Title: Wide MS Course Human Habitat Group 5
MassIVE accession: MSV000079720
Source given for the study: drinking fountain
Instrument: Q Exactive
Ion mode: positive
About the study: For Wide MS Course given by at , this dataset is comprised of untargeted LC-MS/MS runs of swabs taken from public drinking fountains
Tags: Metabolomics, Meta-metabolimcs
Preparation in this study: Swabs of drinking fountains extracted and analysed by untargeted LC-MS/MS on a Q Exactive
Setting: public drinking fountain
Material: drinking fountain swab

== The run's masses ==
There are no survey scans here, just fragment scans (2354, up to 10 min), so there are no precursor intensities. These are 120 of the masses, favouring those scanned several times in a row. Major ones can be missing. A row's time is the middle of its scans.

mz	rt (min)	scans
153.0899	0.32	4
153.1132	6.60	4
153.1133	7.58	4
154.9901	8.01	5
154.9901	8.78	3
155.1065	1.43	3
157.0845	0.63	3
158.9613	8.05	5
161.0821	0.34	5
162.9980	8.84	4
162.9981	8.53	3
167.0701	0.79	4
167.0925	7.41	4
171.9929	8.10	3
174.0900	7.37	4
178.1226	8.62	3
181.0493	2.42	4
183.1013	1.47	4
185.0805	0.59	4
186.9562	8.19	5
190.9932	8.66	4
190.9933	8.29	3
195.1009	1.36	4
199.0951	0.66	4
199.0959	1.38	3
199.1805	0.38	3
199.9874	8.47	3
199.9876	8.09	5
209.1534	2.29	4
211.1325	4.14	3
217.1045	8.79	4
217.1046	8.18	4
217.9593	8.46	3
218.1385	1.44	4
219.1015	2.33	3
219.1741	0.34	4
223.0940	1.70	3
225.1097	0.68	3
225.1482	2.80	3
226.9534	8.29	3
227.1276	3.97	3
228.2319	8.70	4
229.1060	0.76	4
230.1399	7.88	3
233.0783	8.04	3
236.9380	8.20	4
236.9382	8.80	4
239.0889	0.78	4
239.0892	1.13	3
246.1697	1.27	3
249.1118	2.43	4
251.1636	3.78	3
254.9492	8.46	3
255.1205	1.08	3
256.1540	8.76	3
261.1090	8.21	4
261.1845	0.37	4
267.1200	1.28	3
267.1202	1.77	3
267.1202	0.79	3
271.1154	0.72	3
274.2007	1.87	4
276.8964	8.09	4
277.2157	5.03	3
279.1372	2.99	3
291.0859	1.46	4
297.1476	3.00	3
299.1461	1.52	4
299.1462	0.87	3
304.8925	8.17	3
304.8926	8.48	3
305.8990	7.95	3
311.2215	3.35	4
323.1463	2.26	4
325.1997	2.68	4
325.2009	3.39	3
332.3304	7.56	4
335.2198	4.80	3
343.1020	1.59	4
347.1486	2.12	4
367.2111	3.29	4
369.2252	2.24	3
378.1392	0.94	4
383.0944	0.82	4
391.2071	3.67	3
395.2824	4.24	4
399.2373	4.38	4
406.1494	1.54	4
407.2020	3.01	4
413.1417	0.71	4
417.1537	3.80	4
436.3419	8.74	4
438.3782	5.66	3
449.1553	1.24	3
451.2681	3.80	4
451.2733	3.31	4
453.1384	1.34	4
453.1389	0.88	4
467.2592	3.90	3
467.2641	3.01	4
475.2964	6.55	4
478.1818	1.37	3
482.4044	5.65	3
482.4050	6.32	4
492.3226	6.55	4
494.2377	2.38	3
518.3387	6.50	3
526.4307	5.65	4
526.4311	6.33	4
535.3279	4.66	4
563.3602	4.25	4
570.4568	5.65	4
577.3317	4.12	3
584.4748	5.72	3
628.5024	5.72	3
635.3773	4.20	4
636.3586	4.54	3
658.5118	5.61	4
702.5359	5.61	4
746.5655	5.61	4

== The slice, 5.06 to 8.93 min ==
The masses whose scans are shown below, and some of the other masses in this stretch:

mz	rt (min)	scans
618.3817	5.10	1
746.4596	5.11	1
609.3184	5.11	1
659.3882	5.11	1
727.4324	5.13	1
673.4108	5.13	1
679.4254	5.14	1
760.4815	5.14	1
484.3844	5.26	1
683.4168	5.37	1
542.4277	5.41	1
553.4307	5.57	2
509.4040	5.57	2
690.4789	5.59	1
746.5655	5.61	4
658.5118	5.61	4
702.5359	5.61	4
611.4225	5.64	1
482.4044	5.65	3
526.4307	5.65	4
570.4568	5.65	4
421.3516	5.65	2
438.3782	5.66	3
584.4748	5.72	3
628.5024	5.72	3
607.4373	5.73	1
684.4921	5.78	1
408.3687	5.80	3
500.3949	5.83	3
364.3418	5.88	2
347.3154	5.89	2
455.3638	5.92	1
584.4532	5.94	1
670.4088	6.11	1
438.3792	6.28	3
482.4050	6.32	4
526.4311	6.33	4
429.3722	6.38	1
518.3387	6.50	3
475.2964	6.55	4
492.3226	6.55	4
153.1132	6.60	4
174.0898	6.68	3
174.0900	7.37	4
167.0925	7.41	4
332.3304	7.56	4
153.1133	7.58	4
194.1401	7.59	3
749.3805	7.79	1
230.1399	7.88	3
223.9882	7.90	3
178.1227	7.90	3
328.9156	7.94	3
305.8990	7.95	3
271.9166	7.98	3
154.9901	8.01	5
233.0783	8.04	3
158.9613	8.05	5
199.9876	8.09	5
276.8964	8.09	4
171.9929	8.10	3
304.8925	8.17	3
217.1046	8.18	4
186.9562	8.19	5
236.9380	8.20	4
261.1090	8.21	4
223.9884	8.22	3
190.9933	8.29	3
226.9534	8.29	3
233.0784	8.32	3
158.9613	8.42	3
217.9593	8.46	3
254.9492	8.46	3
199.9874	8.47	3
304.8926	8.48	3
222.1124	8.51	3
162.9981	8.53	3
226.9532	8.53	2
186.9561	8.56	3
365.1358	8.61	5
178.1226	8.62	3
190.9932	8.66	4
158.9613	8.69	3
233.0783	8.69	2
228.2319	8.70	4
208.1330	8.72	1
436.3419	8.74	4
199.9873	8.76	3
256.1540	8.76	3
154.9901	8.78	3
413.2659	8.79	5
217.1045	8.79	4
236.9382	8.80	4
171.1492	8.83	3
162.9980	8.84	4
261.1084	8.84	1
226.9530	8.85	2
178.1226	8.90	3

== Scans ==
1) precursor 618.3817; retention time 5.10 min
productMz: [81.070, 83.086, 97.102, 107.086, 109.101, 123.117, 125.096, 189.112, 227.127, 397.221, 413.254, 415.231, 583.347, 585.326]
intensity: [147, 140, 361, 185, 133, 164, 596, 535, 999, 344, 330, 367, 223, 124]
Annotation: Tentative composition C31H56NO11+.
Fragment ions:
81.070: C6H9+
83.086: C6H11+
97.102: C7H13+
107.086: C8H11+
109.101: C8H13+
123.117: C9H15+
189.112: C9H17O4+
227.127: C12H19O4+
397.221: C21H33O7+
413.254: C22H37O7+
415.231: C21H35O8+
583.347: C31H51O10+ (H2O + NH3 lost)

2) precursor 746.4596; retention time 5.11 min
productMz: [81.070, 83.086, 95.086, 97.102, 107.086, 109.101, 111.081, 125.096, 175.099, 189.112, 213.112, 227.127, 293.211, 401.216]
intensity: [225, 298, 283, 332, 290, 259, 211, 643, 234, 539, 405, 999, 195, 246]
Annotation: Low-mass fragments fit 111.081 C7H11O+, 109.101 C8H13+, 107.086 C8H11+, 97.102 C7H13+, 95.086 C7H11+, 83.086 C6H11+, 81.070 C6H9+. Tentative formulas, best first: C38H69NO11P+ 0.33. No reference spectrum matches.

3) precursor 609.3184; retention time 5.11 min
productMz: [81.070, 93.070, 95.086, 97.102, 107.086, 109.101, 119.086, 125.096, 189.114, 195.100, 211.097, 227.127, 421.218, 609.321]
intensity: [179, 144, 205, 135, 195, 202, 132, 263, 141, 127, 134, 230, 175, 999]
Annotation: Low-mass fragments fit 119.086 C9H11+, 109.101 C8H13+, 107.086 C8H11+, 97.102 C7H13+, 95.086 C7H11+, 93.070 C7H9+, 81.070 C6H9+. Formula: undetermined. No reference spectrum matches.

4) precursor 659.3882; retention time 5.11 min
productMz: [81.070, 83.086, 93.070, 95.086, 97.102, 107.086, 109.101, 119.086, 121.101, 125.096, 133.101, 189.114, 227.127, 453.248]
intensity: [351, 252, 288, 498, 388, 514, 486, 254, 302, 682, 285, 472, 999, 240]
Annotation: Low-mass fragments fit 119.086 C9H11+, 109.101 C8H13+, 107.086 C8H11+, 97.102 C7H13+, 95.086 C7H11+, 93.070 C7H9+, 83.086 C6H11+, 81.070 C6H9+. Formula: undetermined. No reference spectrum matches.

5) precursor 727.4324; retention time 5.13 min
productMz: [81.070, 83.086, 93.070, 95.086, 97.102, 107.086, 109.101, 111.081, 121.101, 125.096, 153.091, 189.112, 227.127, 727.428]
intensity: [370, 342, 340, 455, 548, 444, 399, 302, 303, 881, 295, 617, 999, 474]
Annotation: Low-mass fragments fit 111.081 C7H11O+, 109.101 C8H13+, 107.086 C8H11+, 97.102 C7H13+, 95.086 C7H11+, 93.070 C7H9+, 83.086 C6H11+, 81.070 C6H9+. Formula: undetermined. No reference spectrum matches.

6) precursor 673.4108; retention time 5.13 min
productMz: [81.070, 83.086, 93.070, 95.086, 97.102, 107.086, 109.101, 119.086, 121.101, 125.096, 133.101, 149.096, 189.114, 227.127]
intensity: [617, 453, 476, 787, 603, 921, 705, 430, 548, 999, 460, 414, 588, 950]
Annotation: Low-mass fragments fit 119.086 C9H11+, 109.101 C8H13+, 107.086 C8H11+, 97.102 C7H13+, 95.086 C7H11+, 93.070 C7H9+, 83.086 C6H11+, 81.070 C6H9+. Tentative formulas, best first: C42H57O7+ 0.22; C30H61N2O14+ 0.11. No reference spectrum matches.

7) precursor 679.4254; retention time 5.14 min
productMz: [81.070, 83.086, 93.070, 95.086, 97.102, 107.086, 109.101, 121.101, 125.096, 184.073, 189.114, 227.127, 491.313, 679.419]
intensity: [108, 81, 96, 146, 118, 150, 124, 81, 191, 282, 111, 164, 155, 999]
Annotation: Low-mass fragments fit 109.101 C8H13+, 107.086 C8H11+, 97.102 C7H13+, 95.086 C7H11+, 93.070 C7H9+, 83.086 C6H11+, 81.070 C6H9+. Formula: undetermined. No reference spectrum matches.

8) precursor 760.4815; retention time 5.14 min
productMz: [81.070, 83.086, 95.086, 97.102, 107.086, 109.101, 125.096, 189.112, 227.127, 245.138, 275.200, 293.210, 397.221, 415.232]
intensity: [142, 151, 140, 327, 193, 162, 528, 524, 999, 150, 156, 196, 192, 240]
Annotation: Ion C39H70NO13+, likely [M+NH4]+ of C39H66O13; structure open.
Fragment ions:
81.070: C6H9+
83.086: C6H11+
95.086: C7H11+
97.102: C7H13+
107.086: C8H11+
109.101: C8H13+
189.112: C9H17O4+
227.127: C12H19O4+
245.138: C12H21O5+
275.200: C18H27O2+
293.210: C18H29O3+
397.221: C21H33O7+
415.232: C21H35O8+

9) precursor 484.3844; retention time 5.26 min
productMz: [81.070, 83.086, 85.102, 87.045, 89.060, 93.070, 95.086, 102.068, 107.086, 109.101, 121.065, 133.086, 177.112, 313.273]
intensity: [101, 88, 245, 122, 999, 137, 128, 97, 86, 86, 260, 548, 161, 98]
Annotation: Ion C24H54NO8+, likely [M+NH4]+ of C24H50O8; structure open. Likely class: Organooxygen compounds.
Fragment ions:
81.070: C6H9+
83.086: C6H11+
85.102: C6H13+
87.045: C4H7O2+
89.060: C4H9O2+
93.070: C7H9+
95.086: C7H11+
107.086: C8H11+
109.101: C8H13+
121.065: C8H9O+
177.112: C8H17O4+
Candidates for C24H50O8 [M+NH4]+, with the chance of each:
CCCCCCCCCCOCCOCCOCCOCCOCCOCCOCCO 0.50
other 0.50

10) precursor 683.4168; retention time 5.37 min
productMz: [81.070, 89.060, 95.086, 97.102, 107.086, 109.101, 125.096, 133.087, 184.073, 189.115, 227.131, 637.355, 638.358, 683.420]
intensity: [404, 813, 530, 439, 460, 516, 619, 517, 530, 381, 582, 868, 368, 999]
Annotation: Low-mass fragments fit 109.101 C8H13+, 107.086 C8H11+, 97.102 C7H13+, 95.086 C7H11+, 89.060 C4H9O2+, 81.070 C6H9+. Often a marker: 89.060 (polyethylene glycol unit); isomers are possible. Formula: undetermined. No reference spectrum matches.

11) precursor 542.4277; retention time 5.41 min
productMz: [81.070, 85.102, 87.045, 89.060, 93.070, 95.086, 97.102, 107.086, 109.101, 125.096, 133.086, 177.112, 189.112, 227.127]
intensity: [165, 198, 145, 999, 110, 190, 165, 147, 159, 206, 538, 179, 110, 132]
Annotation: Ion C27H60NO9+, likely [M+NH4]+ of C27H56O9; structure open.
Fragment ions:
81.070: C6H9+
85.102: C6H13+
87.045: C4H7O2+
89.060: C4H9O2+
93.070: C7H9+
95.086: C7H11+
97.102: C7H13+
107.086: C8H11+
109.101: C8H13+
177.112: C8H17O4+
189.112: C9H17O4+
227.127: C12H19O4+
Candidates for C27H56O9 [M+NH4]+, with the chance of each:
CCCCCCCCCCCOCCOCCOCCOCCOCCOCCOCCOCCO 0.52
other 0.48

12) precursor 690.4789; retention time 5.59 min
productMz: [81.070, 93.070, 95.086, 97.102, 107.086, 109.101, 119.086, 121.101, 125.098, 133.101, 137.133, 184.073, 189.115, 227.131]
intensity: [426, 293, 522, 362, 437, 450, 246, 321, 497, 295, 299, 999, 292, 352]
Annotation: Low-mass fragments fit 137.133 C10H17+, 119.086 C9H11+, 109.101 C8H13+, 107.086 C8H11+, 97.102 C7H13+, 95.086 C7H11+, 93.070 C7H9+, 81.070 C6H9+. Formula: undetermined. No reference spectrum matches.

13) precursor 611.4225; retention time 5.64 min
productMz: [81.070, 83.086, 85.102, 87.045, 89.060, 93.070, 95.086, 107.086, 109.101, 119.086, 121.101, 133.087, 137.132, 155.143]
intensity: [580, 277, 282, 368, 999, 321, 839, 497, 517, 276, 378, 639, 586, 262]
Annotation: Low-mass fragments fit 155.143 C10H19O+, 137.132 C10H17+, 119.086 C9H11+, 109.101 C8H13+, 107.086 C8H11+, 95.086 C7H11+, 93.070 C7H9+, 89.060 C4H9O2+, 87.045 C4H7O2+, 85.102 C6H13+, 83.086 C6H11+, 81.070 C6H9+. Often a marker: 89.060 (polyethylene glycol unit); isomers are possible. Formula: undetermined. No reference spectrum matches.

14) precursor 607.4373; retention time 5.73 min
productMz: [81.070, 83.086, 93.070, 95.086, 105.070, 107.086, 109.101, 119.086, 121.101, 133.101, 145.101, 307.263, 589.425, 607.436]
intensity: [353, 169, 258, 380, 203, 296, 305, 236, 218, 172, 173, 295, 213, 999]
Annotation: Low-mass fragments fit 145.101 C11H13+, 119.086 C9H11+, 109.101 C8H13+, 107.086 C8H11+, 105.070 C8H9+, 95.086 C7H11+, 93.070 C7H9+, 83.086 C6H11+, 81.070 C6H9+. Formula: undetermined. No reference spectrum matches.

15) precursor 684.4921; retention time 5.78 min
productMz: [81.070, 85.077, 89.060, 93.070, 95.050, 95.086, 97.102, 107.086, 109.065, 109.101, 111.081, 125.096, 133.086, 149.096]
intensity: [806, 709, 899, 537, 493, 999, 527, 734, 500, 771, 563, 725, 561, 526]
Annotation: Low-mass fragments fit 111.081 C7H11O+, 109.101 C8H13+, 109.065 C7H9O+, 107.086 C8H11+, 97.102 C7H13+, 95.086 C7H11+, 95.050 C6H7O+, 93.070 C7H9+, 89.060 C4H9O2+, 85.077 C4H9N2+, 81.070 C6H9+. Often a marker: 89.060 (polyethylene glycol unit); isomers are possible. Formula: undetermined. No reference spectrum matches.

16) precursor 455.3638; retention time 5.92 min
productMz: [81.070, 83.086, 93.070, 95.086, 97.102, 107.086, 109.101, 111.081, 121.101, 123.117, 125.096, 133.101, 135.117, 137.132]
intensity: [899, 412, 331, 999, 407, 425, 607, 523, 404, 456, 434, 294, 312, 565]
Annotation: Tentative formulas, best first: C29H47N2O2+ 0.85. The first would be C29H46N2O2 as [M+H]+. Under C29H47N2O2+: fragment formulas: 137.132 C10H17+, 135.117 C10H15+, 123.117 C9H15+, 111.081 C7H11O+, 109.101 C8H13+, 107.086 C8H11+, 97.102 C7H13+, 95.086 C7H11+, 93.070 C7H9+, 83.086 C6H11+, 81.070 C6H9+. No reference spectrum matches.

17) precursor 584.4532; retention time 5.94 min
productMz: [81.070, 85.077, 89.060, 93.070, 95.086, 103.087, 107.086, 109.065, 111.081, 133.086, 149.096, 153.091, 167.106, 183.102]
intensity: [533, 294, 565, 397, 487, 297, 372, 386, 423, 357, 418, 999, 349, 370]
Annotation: Ion formula C33H62NO7+; adduct and structure open.
Fragment ions:
81.070: C6H9+
93.070: C7H9+
95.086: C7H11+
107.086: C8H11+
109.065: C7H9O+
111.081: C7H11O+
167.106: C10H15O2+
183.102: C10H15O3+

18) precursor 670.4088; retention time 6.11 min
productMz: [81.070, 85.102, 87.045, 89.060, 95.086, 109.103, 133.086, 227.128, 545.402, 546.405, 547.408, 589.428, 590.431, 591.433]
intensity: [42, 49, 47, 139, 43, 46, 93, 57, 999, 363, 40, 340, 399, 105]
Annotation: Low-mass fragments fit 89.060 C4H9O2+. Formula: undetermined. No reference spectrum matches.

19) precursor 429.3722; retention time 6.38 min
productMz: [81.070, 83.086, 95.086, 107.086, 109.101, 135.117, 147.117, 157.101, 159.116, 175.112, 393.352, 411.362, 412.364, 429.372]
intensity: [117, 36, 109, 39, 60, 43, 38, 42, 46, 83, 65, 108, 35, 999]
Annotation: Level 3: related to the [M+H]+ ion of 7-Oxocholesterol, CC(C)CCCC(C)C1CCC2C3C(=O)C=C4CC(O)CCC4(C)C3CCC12C, with +C2H4 (+28.0313 Da). Formula C29H48O2, [M+H]+. The link is tentative.
Fragment ions:
81.070: C6H9+
83.086: C6H11+
95.086: C7H11+
107.086: C8H11+
109.101: C8H13+
135.117: C10H15+
147.117: C11H15+
157.101: C12H13+
159.116: C12H15+
175.112: C12H15O+
393.352: C29H45+ (2 H2O lost)
411.362: C29H47O+ (H2O lost)
429.372: precursor

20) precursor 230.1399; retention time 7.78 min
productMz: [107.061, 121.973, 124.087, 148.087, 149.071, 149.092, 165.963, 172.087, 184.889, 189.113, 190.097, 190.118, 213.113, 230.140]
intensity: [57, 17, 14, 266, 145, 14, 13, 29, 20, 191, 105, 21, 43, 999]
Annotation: Ion formula C12H16N5+; adduct and structure open.
Fragment ions:
107.061: C6H7N2+
124.087: C6H10N3+
148.087: C8H10N3+ (C4H6N2 lost)
172.087: C10H10N3+ (C2H6N2 lost)
189.113: C10H13N4+ (C2H3N lost)
213.113: C12H13N4+ (NH3 lost)
230.140: precursor

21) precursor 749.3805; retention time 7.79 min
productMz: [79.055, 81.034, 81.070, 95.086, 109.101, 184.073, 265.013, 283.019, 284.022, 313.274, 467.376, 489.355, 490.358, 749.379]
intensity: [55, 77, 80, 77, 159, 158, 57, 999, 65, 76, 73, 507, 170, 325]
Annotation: A weak lead: PI O-25:2;O2, C34H63O14P, [M+Na]+.
Fragment ions:
81.034: C5H5O+
81.070: C6H9+
95.086: C7H11+
109.101: C8H13+
283.019: C6H13NaO9P+
313.274: C19H37O3+
489.355: C28H50NaO5+
749.379: precursor

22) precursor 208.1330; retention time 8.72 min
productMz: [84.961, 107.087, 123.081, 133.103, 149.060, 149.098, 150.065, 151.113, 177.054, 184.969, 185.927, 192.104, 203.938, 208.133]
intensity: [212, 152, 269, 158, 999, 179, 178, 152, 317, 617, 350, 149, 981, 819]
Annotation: Tentative composition C12H18NO2+. Much of the strong signal is not assigned to this ion.

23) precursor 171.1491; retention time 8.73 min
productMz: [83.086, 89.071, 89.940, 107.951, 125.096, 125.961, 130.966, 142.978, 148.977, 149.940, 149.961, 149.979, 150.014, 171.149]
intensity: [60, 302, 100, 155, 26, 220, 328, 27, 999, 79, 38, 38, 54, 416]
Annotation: Tentative composition C9H19N2O+. This spectrum alone may not be enough to confirm it. Much of the strong signal is not assigned to this ion.

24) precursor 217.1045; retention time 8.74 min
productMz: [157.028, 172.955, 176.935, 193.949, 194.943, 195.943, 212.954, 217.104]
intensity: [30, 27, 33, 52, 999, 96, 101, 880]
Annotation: Reads as inorganic or metal-containing ion.

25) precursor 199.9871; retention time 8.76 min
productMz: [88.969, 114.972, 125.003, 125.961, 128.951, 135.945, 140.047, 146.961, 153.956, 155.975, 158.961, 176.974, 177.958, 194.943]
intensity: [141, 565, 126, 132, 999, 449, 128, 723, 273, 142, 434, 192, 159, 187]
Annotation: Reads as inorganic or metal-containing ion.

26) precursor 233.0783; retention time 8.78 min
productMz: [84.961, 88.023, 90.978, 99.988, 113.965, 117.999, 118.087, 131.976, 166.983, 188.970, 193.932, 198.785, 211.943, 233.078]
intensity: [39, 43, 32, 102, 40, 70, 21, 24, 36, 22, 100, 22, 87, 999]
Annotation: Reads as inorganic or metal-containing ion. This scan alone may not settle the call.

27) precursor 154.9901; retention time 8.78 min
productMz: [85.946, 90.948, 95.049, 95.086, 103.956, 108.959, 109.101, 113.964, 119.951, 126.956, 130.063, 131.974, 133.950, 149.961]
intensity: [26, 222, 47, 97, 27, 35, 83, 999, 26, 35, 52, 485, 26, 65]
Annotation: Reads as iron adduct ion (FeC4H7N2O+).

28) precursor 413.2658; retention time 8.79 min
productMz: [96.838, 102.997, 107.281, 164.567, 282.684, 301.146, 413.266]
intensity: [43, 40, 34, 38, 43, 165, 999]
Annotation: Ion formula C24H38NaO4+; adduct and structure open. This scan alone may not settle the call.

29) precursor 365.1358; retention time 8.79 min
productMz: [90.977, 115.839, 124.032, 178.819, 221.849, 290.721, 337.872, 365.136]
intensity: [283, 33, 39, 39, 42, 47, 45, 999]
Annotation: Tentative composition C20H22NaO5+. This scan alone may not settle the call.

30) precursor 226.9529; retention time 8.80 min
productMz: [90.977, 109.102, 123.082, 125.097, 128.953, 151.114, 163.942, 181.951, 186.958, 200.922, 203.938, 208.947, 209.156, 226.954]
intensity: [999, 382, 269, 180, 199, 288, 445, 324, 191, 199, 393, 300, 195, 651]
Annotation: Reads as salt cluster ion. This scan alone may not settle the call.

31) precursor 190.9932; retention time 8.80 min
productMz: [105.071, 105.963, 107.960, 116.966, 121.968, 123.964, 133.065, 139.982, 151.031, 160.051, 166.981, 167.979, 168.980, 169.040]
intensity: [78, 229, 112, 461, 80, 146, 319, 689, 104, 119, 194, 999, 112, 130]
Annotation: Reads as inorganic or metal-containing ion.

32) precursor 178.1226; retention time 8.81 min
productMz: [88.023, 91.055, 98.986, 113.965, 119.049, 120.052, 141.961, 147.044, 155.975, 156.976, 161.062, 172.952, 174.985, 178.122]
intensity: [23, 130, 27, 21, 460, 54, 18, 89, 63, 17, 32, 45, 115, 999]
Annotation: Tentative composition C11H16NO+.
Fragment ions:
91.055: C7H7+ (C4H9NO lost)
119.049: C8H7O+ (C3H9N lost)
178.122: precursor

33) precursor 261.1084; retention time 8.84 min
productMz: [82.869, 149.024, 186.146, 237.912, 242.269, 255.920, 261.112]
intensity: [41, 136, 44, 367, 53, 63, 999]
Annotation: Reads as inorganic or metal-containing ion. This scan alone may not settle the call.

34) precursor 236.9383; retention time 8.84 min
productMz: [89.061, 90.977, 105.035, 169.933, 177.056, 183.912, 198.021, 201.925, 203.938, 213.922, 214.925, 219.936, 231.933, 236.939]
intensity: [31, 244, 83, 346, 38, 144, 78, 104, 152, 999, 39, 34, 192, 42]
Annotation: Reads as inorganic or metal-containing ion.

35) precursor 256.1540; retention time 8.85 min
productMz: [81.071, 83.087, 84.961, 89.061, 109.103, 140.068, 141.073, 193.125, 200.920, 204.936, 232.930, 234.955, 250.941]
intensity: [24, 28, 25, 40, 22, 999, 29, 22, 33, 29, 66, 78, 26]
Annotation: Tentative composition C13H22NO4+. This spectrum alone may not be enough to confirm it. Much of the strong signal is not assigned to this ion.

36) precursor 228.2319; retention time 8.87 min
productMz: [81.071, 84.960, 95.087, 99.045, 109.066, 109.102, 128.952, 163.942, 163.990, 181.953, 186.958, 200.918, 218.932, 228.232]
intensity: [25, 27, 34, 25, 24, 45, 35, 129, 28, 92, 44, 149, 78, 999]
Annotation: Reads as inorganic or metal-containing ion.

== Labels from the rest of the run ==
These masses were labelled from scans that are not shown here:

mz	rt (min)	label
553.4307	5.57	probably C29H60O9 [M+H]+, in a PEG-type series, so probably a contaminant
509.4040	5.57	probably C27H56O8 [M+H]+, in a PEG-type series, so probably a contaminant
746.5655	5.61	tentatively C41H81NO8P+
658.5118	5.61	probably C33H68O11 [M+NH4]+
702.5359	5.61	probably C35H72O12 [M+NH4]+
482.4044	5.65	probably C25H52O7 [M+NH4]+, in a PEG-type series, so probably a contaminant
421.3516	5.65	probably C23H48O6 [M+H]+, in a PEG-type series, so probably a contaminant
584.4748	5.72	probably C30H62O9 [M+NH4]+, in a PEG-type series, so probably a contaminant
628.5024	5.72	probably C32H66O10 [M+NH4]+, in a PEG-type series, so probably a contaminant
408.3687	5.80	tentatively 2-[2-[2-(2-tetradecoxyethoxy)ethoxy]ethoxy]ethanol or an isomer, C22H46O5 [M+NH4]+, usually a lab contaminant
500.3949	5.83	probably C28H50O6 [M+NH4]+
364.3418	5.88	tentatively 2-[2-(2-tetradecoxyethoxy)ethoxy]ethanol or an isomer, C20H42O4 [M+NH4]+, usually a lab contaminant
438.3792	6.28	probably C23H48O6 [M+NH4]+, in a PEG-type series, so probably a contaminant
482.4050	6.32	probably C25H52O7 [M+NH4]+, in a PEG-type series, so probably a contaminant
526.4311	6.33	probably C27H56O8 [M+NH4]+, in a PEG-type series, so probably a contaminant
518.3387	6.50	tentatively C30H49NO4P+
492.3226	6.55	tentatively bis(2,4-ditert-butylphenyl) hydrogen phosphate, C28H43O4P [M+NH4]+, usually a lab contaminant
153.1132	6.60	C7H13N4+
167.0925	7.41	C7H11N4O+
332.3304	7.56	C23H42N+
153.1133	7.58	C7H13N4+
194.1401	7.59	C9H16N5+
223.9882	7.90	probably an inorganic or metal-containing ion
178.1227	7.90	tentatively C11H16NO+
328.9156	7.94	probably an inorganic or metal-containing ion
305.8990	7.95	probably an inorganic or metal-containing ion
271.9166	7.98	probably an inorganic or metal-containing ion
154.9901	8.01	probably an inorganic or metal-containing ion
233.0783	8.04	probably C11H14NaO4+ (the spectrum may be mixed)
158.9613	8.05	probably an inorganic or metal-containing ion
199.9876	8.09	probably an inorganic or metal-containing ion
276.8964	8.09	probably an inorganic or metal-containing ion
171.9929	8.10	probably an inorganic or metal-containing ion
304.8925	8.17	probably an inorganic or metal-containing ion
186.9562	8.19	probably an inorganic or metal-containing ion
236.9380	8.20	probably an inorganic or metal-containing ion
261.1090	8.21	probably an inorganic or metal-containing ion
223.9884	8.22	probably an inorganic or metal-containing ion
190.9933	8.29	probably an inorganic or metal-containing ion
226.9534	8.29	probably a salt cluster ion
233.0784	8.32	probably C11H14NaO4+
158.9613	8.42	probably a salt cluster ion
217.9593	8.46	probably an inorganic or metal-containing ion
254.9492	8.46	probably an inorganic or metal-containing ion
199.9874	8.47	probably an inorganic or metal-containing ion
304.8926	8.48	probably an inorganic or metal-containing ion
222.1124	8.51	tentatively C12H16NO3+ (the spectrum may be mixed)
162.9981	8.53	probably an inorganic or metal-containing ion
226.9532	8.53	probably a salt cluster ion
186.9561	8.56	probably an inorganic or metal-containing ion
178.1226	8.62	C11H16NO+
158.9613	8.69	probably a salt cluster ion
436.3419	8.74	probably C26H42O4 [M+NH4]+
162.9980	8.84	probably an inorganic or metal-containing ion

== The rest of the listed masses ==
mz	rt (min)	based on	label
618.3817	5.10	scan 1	tentatively C31H56NO11+
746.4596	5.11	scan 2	unknown
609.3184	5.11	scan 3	unknown
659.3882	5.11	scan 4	unknown
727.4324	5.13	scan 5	unknown
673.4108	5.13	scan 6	unknown
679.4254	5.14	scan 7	unknown
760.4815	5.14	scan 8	probably C39H66O13 [M+NH4]+
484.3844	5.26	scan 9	probably C24H50O8 [M+NH4]+
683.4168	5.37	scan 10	unknown
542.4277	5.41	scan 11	probably C27H56O9 [M+NH4]+
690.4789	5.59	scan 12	unknown
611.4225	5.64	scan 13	unknown
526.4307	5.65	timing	probably [M+NH4]+ of the molecule that gives 509.4040 (C27H56O8), in a PEG-type series, so probably a contaminant
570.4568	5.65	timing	probably [M+NH4]+ of the molecule that gives 553.4307 (C29H60O9), in a PEG-type series, so probably a contaminant
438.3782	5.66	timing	probably [M+NH4]+ of the molecule that gives 421.3516 (C23H48O6), in a PEG-type series, so probably a contaminant
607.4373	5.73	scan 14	unknown
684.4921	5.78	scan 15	unknown
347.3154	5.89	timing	probably [M+H]+ of the molecule that gives 364.3418 (tentatively 2-[2-(2-tetradecoxyethoxy)ethoxy]ethanol or an isomer), usually a lab contaminant
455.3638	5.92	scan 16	unknown
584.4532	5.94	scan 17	C33H62NO7+
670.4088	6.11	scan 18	unknown
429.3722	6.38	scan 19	probably C29H48O2 [M+H]+
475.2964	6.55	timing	probably [M+H]+ of the molecule that gives 492.3226 (C28H43O4P), usually a lab contaminant
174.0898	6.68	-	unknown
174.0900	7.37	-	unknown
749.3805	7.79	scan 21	tentatively PI O-25:2;O2, C34H63O14P [M+Na]+
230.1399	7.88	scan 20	C12H16N5+
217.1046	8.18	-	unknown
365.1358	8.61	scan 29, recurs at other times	tentatively C20H22NaO5+ (perhaps background, or a peak's tail)
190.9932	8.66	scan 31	probably an inorganic or metal-containing ion
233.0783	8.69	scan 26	probably an inorganic or metal-containing ion
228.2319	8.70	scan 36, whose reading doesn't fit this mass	unknown
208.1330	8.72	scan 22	tentatively C12H18NO2+ (the spectrum may be mixed)
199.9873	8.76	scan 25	probably an inorganic or metal-containing ion
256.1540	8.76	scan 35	tentatively C13H22NO4+ (the spectrum may be mixed)
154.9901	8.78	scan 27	probably an iron adduct ion
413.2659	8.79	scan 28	probably C24H38NaO4+
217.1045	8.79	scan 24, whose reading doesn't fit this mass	unknown
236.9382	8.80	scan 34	probably an inorganic or metal-containing ion
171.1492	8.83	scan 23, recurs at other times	tentatively C9H19N2O+ (the spectrum may be mixed) (perhaps background, or a peak's tail)
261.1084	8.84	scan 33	probably an inorganic or metal-containing ion
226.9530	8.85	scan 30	probably a salt cluster ion
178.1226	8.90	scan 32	tentatively C11H16NO+

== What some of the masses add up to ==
- At 5.57 min, 2 masses probably come from one molecule, C29H60O9, in a PEG-type series, so probably a contaminant: 553.4307 [M+H]+ and 570.4568 [M+NH4]+.
- At 5.57 min, 2 masses probably come from one molecule, C27H56O8, in a PEG-type series, so probably a contaminant: 509.4040 [M+H]+ and 526.4307 [M+NH4]+.
- At 5.65 min, 2 masses probably come from one molecule, C23H48O6, in a PEG-type series, so probably a contaminant: 421.3516 [M+H]+ and 438.3782 [M+NH4]+.
- At 5.88 min, 2 masses probably come from one molecule, tentatively 2-[2-(2-tetradecoxyethoxy)ethoxy]ethanol or an isomer (C20H42O4), usually a lab contaminant: 364.3418 [M+NH4]+ and 347.3154 [M+H]+.
- At 6.55 min, 2 masses probably come from one molecule, tentatively bis(2,4-ditert-butylphenyl) hydrogen phosphate (C28H43O4P), usually a lab contaminant: 492.3226 [M+NH4]+ and 475.2964 [M+H]+.